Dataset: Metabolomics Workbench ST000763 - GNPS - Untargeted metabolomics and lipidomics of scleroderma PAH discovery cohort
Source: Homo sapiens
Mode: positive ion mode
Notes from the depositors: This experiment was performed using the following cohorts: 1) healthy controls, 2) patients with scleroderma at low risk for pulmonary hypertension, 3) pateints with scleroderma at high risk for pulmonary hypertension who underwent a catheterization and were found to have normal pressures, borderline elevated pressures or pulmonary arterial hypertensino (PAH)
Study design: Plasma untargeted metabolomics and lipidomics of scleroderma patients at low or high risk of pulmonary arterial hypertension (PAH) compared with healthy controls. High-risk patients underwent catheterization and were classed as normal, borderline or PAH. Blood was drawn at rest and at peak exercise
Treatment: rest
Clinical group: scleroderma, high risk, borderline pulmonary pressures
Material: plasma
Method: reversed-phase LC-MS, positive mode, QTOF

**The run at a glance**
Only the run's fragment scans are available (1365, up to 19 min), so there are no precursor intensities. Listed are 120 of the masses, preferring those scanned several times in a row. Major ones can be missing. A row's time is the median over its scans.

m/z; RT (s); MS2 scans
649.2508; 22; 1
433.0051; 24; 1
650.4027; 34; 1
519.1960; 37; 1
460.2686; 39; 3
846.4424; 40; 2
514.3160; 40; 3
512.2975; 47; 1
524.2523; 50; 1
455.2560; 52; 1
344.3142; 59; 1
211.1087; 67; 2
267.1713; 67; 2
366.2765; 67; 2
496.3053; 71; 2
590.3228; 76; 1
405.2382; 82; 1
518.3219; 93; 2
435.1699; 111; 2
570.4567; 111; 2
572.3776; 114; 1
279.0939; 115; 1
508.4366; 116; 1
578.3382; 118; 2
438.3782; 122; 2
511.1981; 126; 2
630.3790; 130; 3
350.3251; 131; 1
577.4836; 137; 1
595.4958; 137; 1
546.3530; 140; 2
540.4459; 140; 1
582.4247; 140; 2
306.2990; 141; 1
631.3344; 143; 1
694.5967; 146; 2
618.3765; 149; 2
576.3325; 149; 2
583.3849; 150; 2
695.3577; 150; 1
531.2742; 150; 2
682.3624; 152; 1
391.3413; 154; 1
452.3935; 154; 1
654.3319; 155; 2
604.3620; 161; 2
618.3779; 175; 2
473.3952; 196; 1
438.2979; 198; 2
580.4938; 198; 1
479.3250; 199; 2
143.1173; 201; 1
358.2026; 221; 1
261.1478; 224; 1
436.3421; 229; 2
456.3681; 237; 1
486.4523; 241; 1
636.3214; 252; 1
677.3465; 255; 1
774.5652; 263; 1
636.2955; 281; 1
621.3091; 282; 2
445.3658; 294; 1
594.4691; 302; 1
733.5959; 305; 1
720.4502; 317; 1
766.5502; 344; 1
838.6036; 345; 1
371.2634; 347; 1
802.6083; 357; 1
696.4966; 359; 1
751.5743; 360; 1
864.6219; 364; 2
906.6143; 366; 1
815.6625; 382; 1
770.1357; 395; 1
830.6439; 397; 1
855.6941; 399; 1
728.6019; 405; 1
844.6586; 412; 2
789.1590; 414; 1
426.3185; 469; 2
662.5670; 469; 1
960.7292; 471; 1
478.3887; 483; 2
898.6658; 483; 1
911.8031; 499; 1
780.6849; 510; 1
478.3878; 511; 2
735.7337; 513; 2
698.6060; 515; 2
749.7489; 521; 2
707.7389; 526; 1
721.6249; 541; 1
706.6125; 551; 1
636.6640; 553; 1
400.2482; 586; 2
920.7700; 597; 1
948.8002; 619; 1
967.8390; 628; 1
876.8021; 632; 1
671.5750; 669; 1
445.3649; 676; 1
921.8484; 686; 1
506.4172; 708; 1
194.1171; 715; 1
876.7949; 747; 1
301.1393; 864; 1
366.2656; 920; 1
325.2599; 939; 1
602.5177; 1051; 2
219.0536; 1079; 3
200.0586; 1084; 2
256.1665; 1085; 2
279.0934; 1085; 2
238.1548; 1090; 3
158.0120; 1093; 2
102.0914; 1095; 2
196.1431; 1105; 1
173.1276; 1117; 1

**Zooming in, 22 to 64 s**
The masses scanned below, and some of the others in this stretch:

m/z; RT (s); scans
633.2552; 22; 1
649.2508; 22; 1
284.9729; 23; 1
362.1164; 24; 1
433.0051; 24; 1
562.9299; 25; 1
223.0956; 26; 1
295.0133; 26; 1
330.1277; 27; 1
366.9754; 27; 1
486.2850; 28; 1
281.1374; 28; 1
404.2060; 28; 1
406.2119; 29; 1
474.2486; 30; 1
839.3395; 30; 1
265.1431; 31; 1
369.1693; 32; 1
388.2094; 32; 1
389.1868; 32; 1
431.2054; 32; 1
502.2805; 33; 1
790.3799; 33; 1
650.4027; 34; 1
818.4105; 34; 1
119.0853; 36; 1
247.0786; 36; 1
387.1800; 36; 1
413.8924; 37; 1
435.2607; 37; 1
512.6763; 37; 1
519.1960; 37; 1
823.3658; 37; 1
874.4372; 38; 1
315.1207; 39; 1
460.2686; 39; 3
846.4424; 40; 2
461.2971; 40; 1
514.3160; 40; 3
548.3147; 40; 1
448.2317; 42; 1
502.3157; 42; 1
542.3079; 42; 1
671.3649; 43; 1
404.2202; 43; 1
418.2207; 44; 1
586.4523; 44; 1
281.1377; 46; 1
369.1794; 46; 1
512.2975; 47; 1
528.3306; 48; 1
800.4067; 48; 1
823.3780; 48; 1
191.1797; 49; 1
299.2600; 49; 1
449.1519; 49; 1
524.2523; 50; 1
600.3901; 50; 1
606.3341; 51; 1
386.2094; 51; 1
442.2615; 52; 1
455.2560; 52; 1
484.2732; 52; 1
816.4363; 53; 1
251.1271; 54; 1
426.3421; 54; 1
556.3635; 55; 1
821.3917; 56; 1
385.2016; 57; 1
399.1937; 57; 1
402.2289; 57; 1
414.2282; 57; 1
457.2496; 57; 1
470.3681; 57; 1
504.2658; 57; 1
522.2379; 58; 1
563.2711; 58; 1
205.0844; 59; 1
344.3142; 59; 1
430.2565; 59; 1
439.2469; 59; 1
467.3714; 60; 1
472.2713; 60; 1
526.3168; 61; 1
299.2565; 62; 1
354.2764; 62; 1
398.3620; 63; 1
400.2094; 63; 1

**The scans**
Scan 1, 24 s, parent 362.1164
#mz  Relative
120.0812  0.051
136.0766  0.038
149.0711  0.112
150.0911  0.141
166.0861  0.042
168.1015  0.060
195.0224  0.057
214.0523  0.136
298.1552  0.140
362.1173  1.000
[M+H]+ of C17H19N3O4S: Omeprazole sulfone, COc1ccc2nc(S(=O)(=O)Cc3ncc(C)c(OC)c3C)[nH]c2c1. Estimated probability 0.93.
Chance of each structure for C17H19N3O4S [M+H]+: Omeprazole sulfone, COc1ccc2nc(S(=O)(=O)Cc3ncc(C)c(OC)c3C)[nH]c2c1: 0.93; none of these: 0.07
Fragment ions: 120.0812: C8H10N+; 136.0766: C8H10NO+ (*c1ncc(C)c(OC)c1C); 149.0711: C8H9N2O+ (*c1nc2ccc(OC)cc2[nH]1); 150.0911: C9H12NO+ (*Cc1ncc(C)c(OC)c1C); 166.0861: C9H12NO2+; 168.1015: C9H14NO2+; 214.0523: C9H12NO3S+ (*S(=O)(=O)Cc1ncc(C)c(OC)c1C); 298.1552: C17H20N3O2+ loss of O2S; 362.1173: C17H20N3O4S+ precursor

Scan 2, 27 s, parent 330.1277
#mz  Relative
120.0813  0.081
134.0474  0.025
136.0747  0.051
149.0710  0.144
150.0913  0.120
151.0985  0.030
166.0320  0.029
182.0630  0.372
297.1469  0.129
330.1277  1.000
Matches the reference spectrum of Ufiprazole. Formula C17H19N3O2S, ion [M+H]+, structure COc1ccc2[nH]c(SCc3ncc(C)c(OC)c3C)nc2c1.
Fragment ions: 120.0813: C8H10N+; 136.0747: C8H10NO+ (*c1ncc(C)c(OC)c1C); 149.0710: C8H9N2O+ (*c1nc2cc(OC)ccc2[nH]1); 150.0913: C9H12NO+ (*Cc1ncc(C)c(OC)c1C); 166.0320: C8H8NOS+; 182.0630: C9H12NOS+ (*SCc1ncc(C)c(OC)c1C); 297.1469: C17H19N3O2+•; 330.1277: C17H20N3O2S+ precursor

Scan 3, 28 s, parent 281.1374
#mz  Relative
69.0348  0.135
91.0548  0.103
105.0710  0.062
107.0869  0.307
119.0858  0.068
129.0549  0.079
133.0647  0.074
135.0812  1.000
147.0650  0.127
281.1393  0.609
The ion is C15H21O5+. Estimated probability 0.99.
Fragment ions: 91.0548: C7H7+; 119.0858: C9H11+; 129.0549: C6H9O3+; 133.0647: C9H9O+; 135.0812: C9H11O+; 147.0650: C6H11O4+; 281.1393: C15H21O5+ precursor

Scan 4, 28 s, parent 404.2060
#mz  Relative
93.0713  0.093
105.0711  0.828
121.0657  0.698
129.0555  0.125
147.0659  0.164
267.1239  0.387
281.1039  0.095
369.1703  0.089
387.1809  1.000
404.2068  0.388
C22H30NO6+; most likely C22H26O6 as [M+NH4]+. No structure assigned. Estimated probability 0.99.
Chance of each structure for C22H26O6 [M+NH4]+: Cc1ccc(C2OC3COC(c4ccc(C)cc4)OC3C(C(O)CO)O2)cc1: 0.47; Cc1cccc(C2OC3COC(c4cccc(C)c4)OC3C(C(O)CO)O2)c1: 0.06; Cc1ccccc1C1OC2COC(c3ccccc3C)OC2C(C(O)CO)O1: 0.05; Cc1ccc(C2OCC(C3OC(c4ccc(C)cc4)OC3C(O)CO)O2)cc1: 0.04; none of these: 0.38
Fragment ions: 121.0657: C8H9O+; 129.0555: C6H9O3+; 147.0659: C6H11O4+; 267.1239: C14H19O5+; 369.1703: C22H25O5+ loss of H2O + NH3; 387.1809: C22H27O6+ loss of NH3; 404.2068: C22H30NO6+ precursor

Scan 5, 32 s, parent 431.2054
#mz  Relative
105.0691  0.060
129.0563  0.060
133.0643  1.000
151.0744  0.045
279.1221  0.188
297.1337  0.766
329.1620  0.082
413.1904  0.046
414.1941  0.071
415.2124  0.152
C24H31O7+; most likely C24H30O7 as [M+H]+. No structure assigned. Estimated probability 0.97.
Fragment ions: 105.0691: C8H9+; 133.0643: C9H9O+; 151.0744: C9H11O2+; 279.1221: C15H19O5+; 297.1337: C15H21O6+

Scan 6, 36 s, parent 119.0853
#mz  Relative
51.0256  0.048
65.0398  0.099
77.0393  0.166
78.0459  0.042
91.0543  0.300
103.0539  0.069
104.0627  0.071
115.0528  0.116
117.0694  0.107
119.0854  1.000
The ion is C9H11+. Estimated probability 1.00.
Fragment ions: 77.0393: C6H5+ loss of C3H6; 78.0459: C6H6+•; 91.0543: C7H7+ loss of C2H4; 103.0539: C8H7+ loss of CH4; 104.0627: C8H8+•; 119.0854: C9H11+ precursor

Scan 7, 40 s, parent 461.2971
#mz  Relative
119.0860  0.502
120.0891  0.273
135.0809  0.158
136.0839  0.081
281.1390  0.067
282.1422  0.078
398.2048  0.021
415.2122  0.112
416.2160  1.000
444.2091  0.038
Low-mass fragments fit 135.0809 C9H11O+, 119.0860 C9H11+.

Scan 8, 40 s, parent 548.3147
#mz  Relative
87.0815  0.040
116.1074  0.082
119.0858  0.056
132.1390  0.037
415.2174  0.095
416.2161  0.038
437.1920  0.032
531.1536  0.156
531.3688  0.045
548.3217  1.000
Low-mass fragments fit 132.1390 C7H18NO+, 119.0858 C9H11+, 116.1074 C6H14NO+, 87.0815 C5H11O+.

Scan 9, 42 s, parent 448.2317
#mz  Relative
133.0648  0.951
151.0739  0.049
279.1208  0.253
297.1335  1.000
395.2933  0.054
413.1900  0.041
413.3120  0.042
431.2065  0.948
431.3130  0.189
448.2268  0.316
C24H34NO7+; most likely C24H30O7 as [M+NH4]+. No structure assigned. Estimated probability 0.96.
Fragment ions: 133.0648: C9H9O+; 279.1208: C15H19O5+; 297.1335: C15H21O6+; 431.2065: C24H31O7+ loss of NH3

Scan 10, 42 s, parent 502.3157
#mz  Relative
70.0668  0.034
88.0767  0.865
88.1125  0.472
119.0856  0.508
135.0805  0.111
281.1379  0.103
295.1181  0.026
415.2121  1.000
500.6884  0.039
Formula candidates: C29H44NO6+, score 0.69. Assuming C29H44NO6+: assigned ions: 415.2121 C24H31O6+, 281.1379 C15H21O5+, 135.0805 C9H11O+, 119.0856 C9H11+.

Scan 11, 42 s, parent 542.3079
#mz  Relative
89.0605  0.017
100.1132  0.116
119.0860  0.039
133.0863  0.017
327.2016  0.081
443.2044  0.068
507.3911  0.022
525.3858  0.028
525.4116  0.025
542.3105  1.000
Low-mass fragments fit 133.0863 C6H13O3+, 119.0860 C9H11+, 89.0605 C4H9O2+.

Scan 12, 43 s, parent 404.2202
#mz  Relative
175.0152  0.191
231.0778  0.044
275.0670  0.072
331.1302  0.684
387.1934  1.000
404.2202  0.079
Reads as metal adduct ion. Estimated probability 0.57.

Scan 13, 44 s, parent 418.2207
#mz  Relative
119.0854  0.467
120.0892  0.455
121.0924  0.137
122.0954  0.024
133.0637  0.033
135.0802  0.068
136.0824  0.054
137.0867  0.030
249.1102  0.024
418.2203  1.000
Best ion formula, uncertain: C23H32NO6+. The call may need more than this one scan.

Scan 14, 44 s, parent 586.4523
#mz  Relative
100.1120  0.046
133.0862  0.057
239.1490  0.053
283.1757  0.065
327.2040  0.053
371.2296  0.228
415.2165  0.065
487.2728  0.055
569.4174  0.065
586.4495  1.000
Best ion formula, uncertain: C29H64NO10+. The call may need more than this one scan. Estimated probability 0.71.
Fragment ions: 133.0862: C6H13O3+; 239.1490: C10H23O6+; 283.1757: C12H27O7+; 371.2296: C16H35O9+; 586.4495: C29H64NO10+ precursor

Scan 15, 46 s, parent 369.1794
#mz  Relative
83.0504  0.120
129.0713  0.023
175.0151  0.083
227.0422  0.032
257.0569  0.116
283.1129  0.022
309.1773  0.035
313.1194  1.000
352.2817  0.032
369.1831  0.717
Best ion formula, uncertain: C21H25N2O4+. A better scan would help confirm this. Estimated probability 0.70.
Fragment ions: 257.0569: C13H9N2O4+; 313.1194: C17H17N2O4+ loss of C4H8; 369.1831: C21H25N2O4+ precursor

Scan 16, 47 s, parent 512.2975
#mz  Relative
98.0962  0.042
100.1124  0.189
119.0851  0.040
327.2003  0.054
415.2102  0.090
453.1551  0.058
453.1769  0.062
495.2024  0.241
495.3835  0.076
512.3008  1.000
Best ion formula, uncertain: C23H47NO9P+. The call may need more than this one scan.

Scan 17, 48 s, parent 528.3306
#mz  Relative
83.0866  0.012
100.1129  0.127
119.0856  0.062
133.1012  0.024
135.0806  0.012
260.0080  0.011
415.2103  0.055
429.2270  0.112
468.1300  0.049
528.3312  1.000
Low-mass fragments fit 133.1012 C10H13+, 119.0856 C9H11+, 100.1129 C6H14N+, 83.0866 C6H11+.

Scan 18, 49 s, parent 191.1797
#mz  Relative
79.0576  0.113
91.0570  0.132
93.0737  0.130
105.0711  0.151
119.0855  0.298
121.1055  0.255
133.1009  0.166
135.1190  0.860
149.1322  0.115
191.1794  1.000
The ion is C14H23+. A better scan would help confirm this.

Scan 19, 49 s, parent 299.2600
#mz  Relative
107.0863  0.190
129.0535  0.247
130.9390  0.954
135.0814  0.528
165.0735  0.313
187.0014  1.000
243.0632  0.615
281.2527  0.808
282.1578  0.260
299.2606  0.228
The ion is C18H35O3+. A better scan would help confirm this.

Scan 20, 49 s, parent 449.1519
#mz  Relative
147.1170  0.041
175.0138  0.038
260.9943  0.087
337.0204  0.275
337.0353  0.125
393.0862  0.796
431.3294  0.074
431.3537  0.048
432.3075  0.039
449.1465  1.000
Best ion formula, uncertain: C19H31O8P2+. A better scan would help confirm this. Estimated probability 0.53.
Chance of each structure for C19H30O8P2 [M+H]+: CC(C)(C)c1ccc(OP2(=O)OCC3(COP(=O)(O)OC3)CO2)c(C(C)(C)C)c1: 0.23; none of these: 0.77
Fragment ions: 147.1170: C11H15+; 393.0862: C15H23O8P2+ loss of C4H8; 449.1465: C19H31O8P2+ precursor

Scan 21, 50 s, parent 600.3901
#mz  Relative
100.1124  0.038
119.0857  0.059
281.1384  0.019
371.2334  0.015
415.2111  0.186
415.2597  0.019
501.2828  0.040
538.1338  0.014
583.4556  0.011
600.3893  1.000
Low-mass fragments fit 119.0857 C9H11+, 100.1124 C6H14N+.

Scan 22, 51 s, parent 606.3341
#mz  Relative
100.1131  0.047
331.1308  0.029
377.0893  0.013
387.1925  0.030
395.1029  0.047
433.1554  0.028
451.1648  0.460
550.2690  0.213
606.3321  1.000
Precursor loses C4H8 to 550.2690. Low-mass fragments fit 100.1131 C6H14N+.

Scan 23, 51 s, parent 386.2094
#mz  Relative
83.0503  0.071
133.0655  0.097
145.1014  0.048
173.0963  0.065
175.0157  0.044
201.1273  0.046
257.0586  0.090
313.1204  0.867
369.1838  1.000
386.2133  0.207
Best ion formula, uncertain: C19H33NO5P+. Estimated probability 0.57.
Fragment ions: 133.0655: C9H9O+; 145.1014: C11H13+; 173.0963: C12H13O+; 175.0157: C6H8O4P+; 201.1273: C14H17O+; 257.0586: C11H14O5P+; 313.1204: C15H22O5P+ loss of C4H11N; 369.1838: C19H30O5P+ loss of NH3; 386.2133: C19H33NO5P+ precursor

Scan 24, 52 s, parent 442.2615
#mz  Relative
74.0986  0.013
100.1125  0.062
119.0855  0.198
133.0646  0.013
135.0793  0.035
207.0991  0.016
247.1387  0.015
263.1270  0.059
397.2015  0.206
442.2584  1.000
Formula candidates: C23H40NO5S+, score 0.57. Assuming C23H40NO5S+: assigned ions: 397.2015 C21H33O5S+, 263.1270 C15H19O4+, 135.0793 C9H11O+, 133.0646 C9H9O+, 119.0855 C9H11+, 100.1125 C6H14N+.

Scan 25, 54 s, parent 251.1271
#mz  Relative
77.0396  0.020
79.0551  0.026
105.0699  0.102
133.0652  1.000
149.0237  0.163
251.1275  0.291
C14H19O4+; most likely C14H18O4 as [M+H]+. No structure assigned. Estimated probability 0.81.
Fragment ions: 105.0699: C8H9+; 133.0652: C9H9O+; 149.0237: C8H5O3+; 251.1275: C14H19O4+ precursor

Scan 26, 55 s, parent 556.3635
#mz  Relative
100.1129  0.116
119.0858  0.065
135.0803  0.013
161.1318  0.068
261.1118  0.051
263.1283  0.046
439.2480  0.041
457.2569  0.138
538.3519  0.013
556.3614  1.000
Formula candidates: C33H50NO6+, score 0.67; C26H55NO9P+, score 0.22; C28H55NNaO6S+, score 0.08. Assuming C33H50NO6+: peaks explained: 538.3519 C33H48NO5+, 457.2569 C27H37O6+, 439.2480 C27H35O5+, 263.1283 C15H19O4+, 261.1118 C15H17O4+, 161.1318 C12H17+, 135.0803 C9H11O+, 119.0858 C9H11+, 100.1129 C6H14N+.

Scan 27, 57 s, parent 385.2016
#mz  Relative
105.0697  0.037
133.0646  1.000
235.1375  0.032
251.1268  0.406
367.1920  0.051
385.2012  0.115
C23H29O5+; most likely C23H28O5 as [M+H]+. No structure assigned. Estimated probability 0.86.
Fragment ions: 133.0646: C9H9O+; 251.1268: C14H19O4+; 367.1920: C23H27O4+ loss of H2O; 385.2012: C23H29O5+ precursor

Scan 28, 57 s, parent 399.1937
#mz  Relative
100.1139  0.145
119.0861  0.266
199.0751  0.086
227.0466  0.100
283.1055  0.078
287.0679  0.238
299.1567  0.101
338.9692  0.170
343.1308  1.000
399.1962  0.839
Precursor loses C4H8 to 343.1308. Low-mass fragments fit 119.0861 C9H11+.

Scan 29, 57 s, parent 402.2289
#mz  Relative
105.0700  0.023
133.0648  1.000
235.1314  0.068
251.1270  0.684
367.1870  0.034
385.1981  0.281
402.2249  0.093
Comes out with scan 27, and together they fit one molecule, C23H28O5, as [M+H]+ there and [M+NH4]+ here. The ion is then C23H32NO5+.
Fragment ions: 133.0648: C9H9O+; 235.1314: C14H19O3+; 251.1270: C14H19O4+; 402.2249: C23H32NO5+ precursor

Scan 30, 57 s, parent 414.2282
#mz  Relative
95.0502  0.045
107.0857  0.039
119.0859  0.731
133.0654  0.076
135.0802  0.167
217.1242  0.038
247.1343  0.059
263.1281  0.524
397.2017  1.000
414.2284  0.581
C24H32NO5+; most likely C24H28O5 as [M+NH4]+. No structure assigned. Estimated probability 0.88.
Fragment ions: 95.0502: C6H7O+; 119.0859: C9H11+; 133.0654: C9H9O+; 135.0802: C9H11O+; 247.1343: C15H19O3+; 263.1281: C15H19O4+; 397.2017: C24H29O5+ loss of NH3; 414.2284: C24H32NO5+ precursor

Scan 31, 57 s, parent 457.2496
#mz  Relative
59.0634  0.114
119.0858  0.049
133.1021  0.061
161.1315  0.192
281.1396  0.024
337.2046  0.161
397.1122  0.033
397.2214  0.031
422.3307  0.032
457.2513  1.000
Low-mass fragments fit 133.1021 C10H13+, 119.0858 C9H11+.

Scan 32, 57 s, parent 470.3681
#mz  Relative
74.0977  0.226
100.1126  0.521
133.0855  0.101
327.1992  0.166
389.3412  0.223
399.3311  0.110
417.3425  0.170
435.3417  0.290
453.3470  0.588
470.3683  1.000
The ion is C23H52NO8+. A better scan would help confirm this.

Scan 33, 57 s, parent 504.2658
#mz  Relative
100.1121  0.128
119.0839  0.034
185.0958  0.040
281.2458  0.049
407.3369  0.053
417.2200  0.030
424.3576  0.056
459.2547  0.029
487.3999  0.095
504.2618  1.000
Low-mass fragments fit 100.1121 C6H14N+.

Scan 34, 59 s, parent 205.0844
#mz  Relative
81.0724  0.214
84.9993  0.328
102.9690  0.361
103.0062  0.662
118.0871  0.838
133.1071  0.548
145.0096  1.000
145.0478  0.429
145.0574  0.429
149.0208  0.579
The ion is C12H13O3+. A better scan would help confirm this. Some main peaks are unassigned, so the spectrum may be mixed.

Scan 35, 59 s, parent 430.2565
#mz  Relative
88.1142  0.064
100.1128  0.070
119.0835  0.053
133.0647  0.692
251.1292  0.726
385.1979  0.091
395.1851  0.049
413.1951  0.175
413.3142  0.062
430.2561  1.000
Precursor loses C2H7N to 385.1979. Low-mass fragments fit 100.1128 C6H14N+.

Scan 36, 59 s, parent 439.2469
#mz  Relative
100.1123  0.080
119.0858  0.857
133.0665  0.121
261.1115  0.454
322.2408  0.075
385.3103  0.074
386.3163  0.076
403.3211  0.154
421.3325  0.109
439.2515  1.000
Low-mass fragments fit 119.0858 C9H11+, 100.1123 C6H14N+.

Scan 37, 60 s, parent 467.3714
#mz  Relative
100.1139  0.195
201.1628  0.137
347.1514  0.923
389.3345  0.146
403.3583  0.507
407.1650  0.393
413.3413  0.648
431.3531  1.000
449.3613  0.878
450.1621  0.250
Precursor loses H2O to 449.3613, 3 H2O to 413.3413.

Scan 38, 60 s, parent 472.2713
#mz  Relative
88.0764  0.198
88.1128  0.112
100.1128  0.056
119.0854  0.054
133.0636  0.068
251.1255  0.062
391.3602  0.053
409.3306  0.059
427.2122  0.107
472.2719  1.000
Precursor loses C2H7N to 427.2122. Low-mass fragments fit 119.0854 C9H11+, 100.1128 C6H14N+, 88.1128 C5H14N+, 88.0764 C4H10NO+.

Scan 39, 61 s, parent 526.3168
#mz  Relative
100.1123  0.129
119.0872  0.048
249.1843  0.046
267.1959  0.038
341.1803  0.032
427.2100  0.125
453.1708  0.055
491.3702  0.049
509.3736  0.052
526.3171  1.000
Low-mass fragments fit 100.1123 C6H14N+.

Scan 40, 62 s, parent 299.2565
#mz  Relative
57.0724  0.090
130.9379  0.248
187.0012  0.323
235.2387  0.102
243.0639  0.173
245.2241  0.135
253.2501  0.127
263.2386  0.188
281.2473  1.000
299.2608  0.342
The ion is C18H35O3+. A better scan would help confirm this. Estimated probability 0.94.
Chance of each structure for C18H34O3 [M+H]+: FA 18:1+1O, CCCCCCCCC1OC1CCCCCCCC(=O)O: 0.23; 10-Oxooctadecanoic acid, CCCCCCCCC(=O)CCCCCCCCC(=O)O: 0.14; 4-Oxooctadecanoic acid, CCCCCCCCCCCCCCC(=O)CCC(=O)O: 0.03; none of these: 0.60
Fragment ions: 263.2386: C18H31O+ loss of 2 H2O; 281.2473: C18H33O2+ loss of H2O; 299.2608: C18H35O3+ precursor

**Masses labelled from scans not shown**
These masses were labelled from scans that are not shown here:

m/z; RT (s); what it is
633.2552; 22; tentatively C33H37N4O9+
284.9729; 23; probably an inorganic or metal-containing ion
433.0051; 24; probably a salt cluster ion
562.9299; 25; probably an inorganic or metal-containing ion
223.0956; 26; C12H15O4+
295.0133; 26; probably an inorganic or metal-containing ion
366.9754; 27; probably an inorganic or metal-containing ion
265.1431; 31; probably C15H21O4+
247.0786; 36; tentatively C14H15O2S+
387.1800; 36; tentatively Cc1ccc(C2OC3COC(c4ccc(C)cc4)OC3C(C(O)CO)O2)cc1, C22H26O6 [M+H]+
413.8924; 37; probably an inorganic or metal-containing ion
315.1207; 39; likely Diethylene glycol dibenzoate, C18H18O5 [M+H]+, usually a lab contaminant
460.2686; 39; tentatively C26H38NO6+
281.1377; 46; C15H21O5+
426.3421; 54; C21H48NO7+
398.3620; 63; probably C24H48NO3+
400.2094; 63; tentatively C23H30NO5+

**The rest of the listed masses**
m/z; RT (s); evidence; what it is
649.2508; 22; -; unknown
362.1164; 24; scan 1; Omeprazole sulfone, C17H19N3O4S [M+H]+
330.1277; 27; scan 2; putatively Ufiprazole, C17H19N3O2S [M+H]+
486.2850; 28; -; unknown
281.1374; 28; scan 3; C15H21O5+
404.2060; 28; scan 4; probably C22H26O6 [M+NH4]+
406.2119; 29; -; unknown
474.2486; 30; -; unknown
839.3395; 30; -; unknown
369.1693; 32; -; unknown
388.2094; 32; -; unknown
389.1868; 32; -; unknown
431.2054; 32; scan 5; probably C24H30O7 [M+H]+
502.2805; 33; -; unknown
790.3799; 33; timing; probably [2M+NH4]+ of the molecule that gives 387.1800 (C22H26O6)
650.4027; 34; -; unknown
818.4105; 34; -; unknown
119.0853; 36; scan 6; C9H11+
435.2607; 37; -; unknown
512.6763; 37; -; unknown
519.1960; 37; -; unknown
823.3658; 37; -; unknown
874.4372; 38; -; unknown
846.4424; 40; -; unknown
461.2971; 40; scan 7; unknown
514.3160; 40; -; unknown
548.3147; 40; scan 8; unknown
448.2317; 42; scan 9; probably C24H30O7 [M+NH4]+
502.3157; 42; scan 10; unknown
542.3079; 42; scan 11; unknown
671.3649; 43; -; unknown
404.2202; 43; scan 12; probably a metal adduct ion
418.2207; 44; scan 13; tentatively C23H32NO6+
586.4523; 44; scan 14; tentatively C29H64NO10+
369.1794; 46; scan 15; tentatively C21H25N2O4+
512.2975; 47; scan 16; tentatively C23H47NO9P+
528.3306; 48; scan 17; unknown
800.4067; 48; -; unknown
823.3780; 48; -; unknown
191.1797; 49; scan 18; probably C14H23+
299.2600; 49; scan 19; probably C18H35O3+
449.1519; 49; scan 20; tentatively C19H31O8P2+
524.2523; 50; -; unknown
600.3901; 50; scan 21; unknown
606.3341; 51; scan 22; unknown
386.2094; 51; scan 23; tentatively C19H33NO5P+
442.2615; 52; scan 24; unknown
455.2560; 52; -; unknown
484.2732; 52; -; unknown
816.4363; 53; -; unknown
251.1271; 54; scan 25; probably C14H18O4 [M+H]+
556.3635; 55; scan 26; unknown
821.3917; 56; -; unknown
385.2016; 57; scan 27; probably C23H28O5 [M+H]+
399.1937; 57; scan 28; unknown
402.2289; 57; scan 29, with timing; probably [M+NH4]+ of the molecule that gives 385.2016 (C23H28O5)
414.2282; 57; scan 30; probably C24H28O5 [M+NH4]+
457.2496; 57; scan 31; unknown
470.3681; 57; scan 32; probably C23H52NO8+
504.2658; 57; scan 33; unknown
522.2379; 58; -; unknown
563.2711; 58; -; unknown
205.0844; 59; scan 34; probably C12H13O3+ (the spectrum may be mixed)
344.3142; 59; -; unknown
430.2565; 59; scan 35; unknown
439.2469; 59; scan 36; unknown
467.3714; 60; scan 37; unknown
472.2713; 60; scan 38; unknown
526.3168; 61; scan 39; unknown
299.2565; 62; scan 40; probably C18H35O3+
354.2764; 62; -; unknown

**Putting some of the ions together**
- At 36 s, 2 masses probably come from one molecule, tentatively Cc1ccc(C2OC3COC(c4ccc(C)cc4)OC3C(C(O)CO)O2)cc1 (C22H26O6): 387.1800 [M+H]+ and 790.3799 [2M+NH4]+.
- At 57 s, 2 masses probably come from one molecule, C23H28O5: 385.2016 [M+H]+ and 402.2289 [M+NH4]+.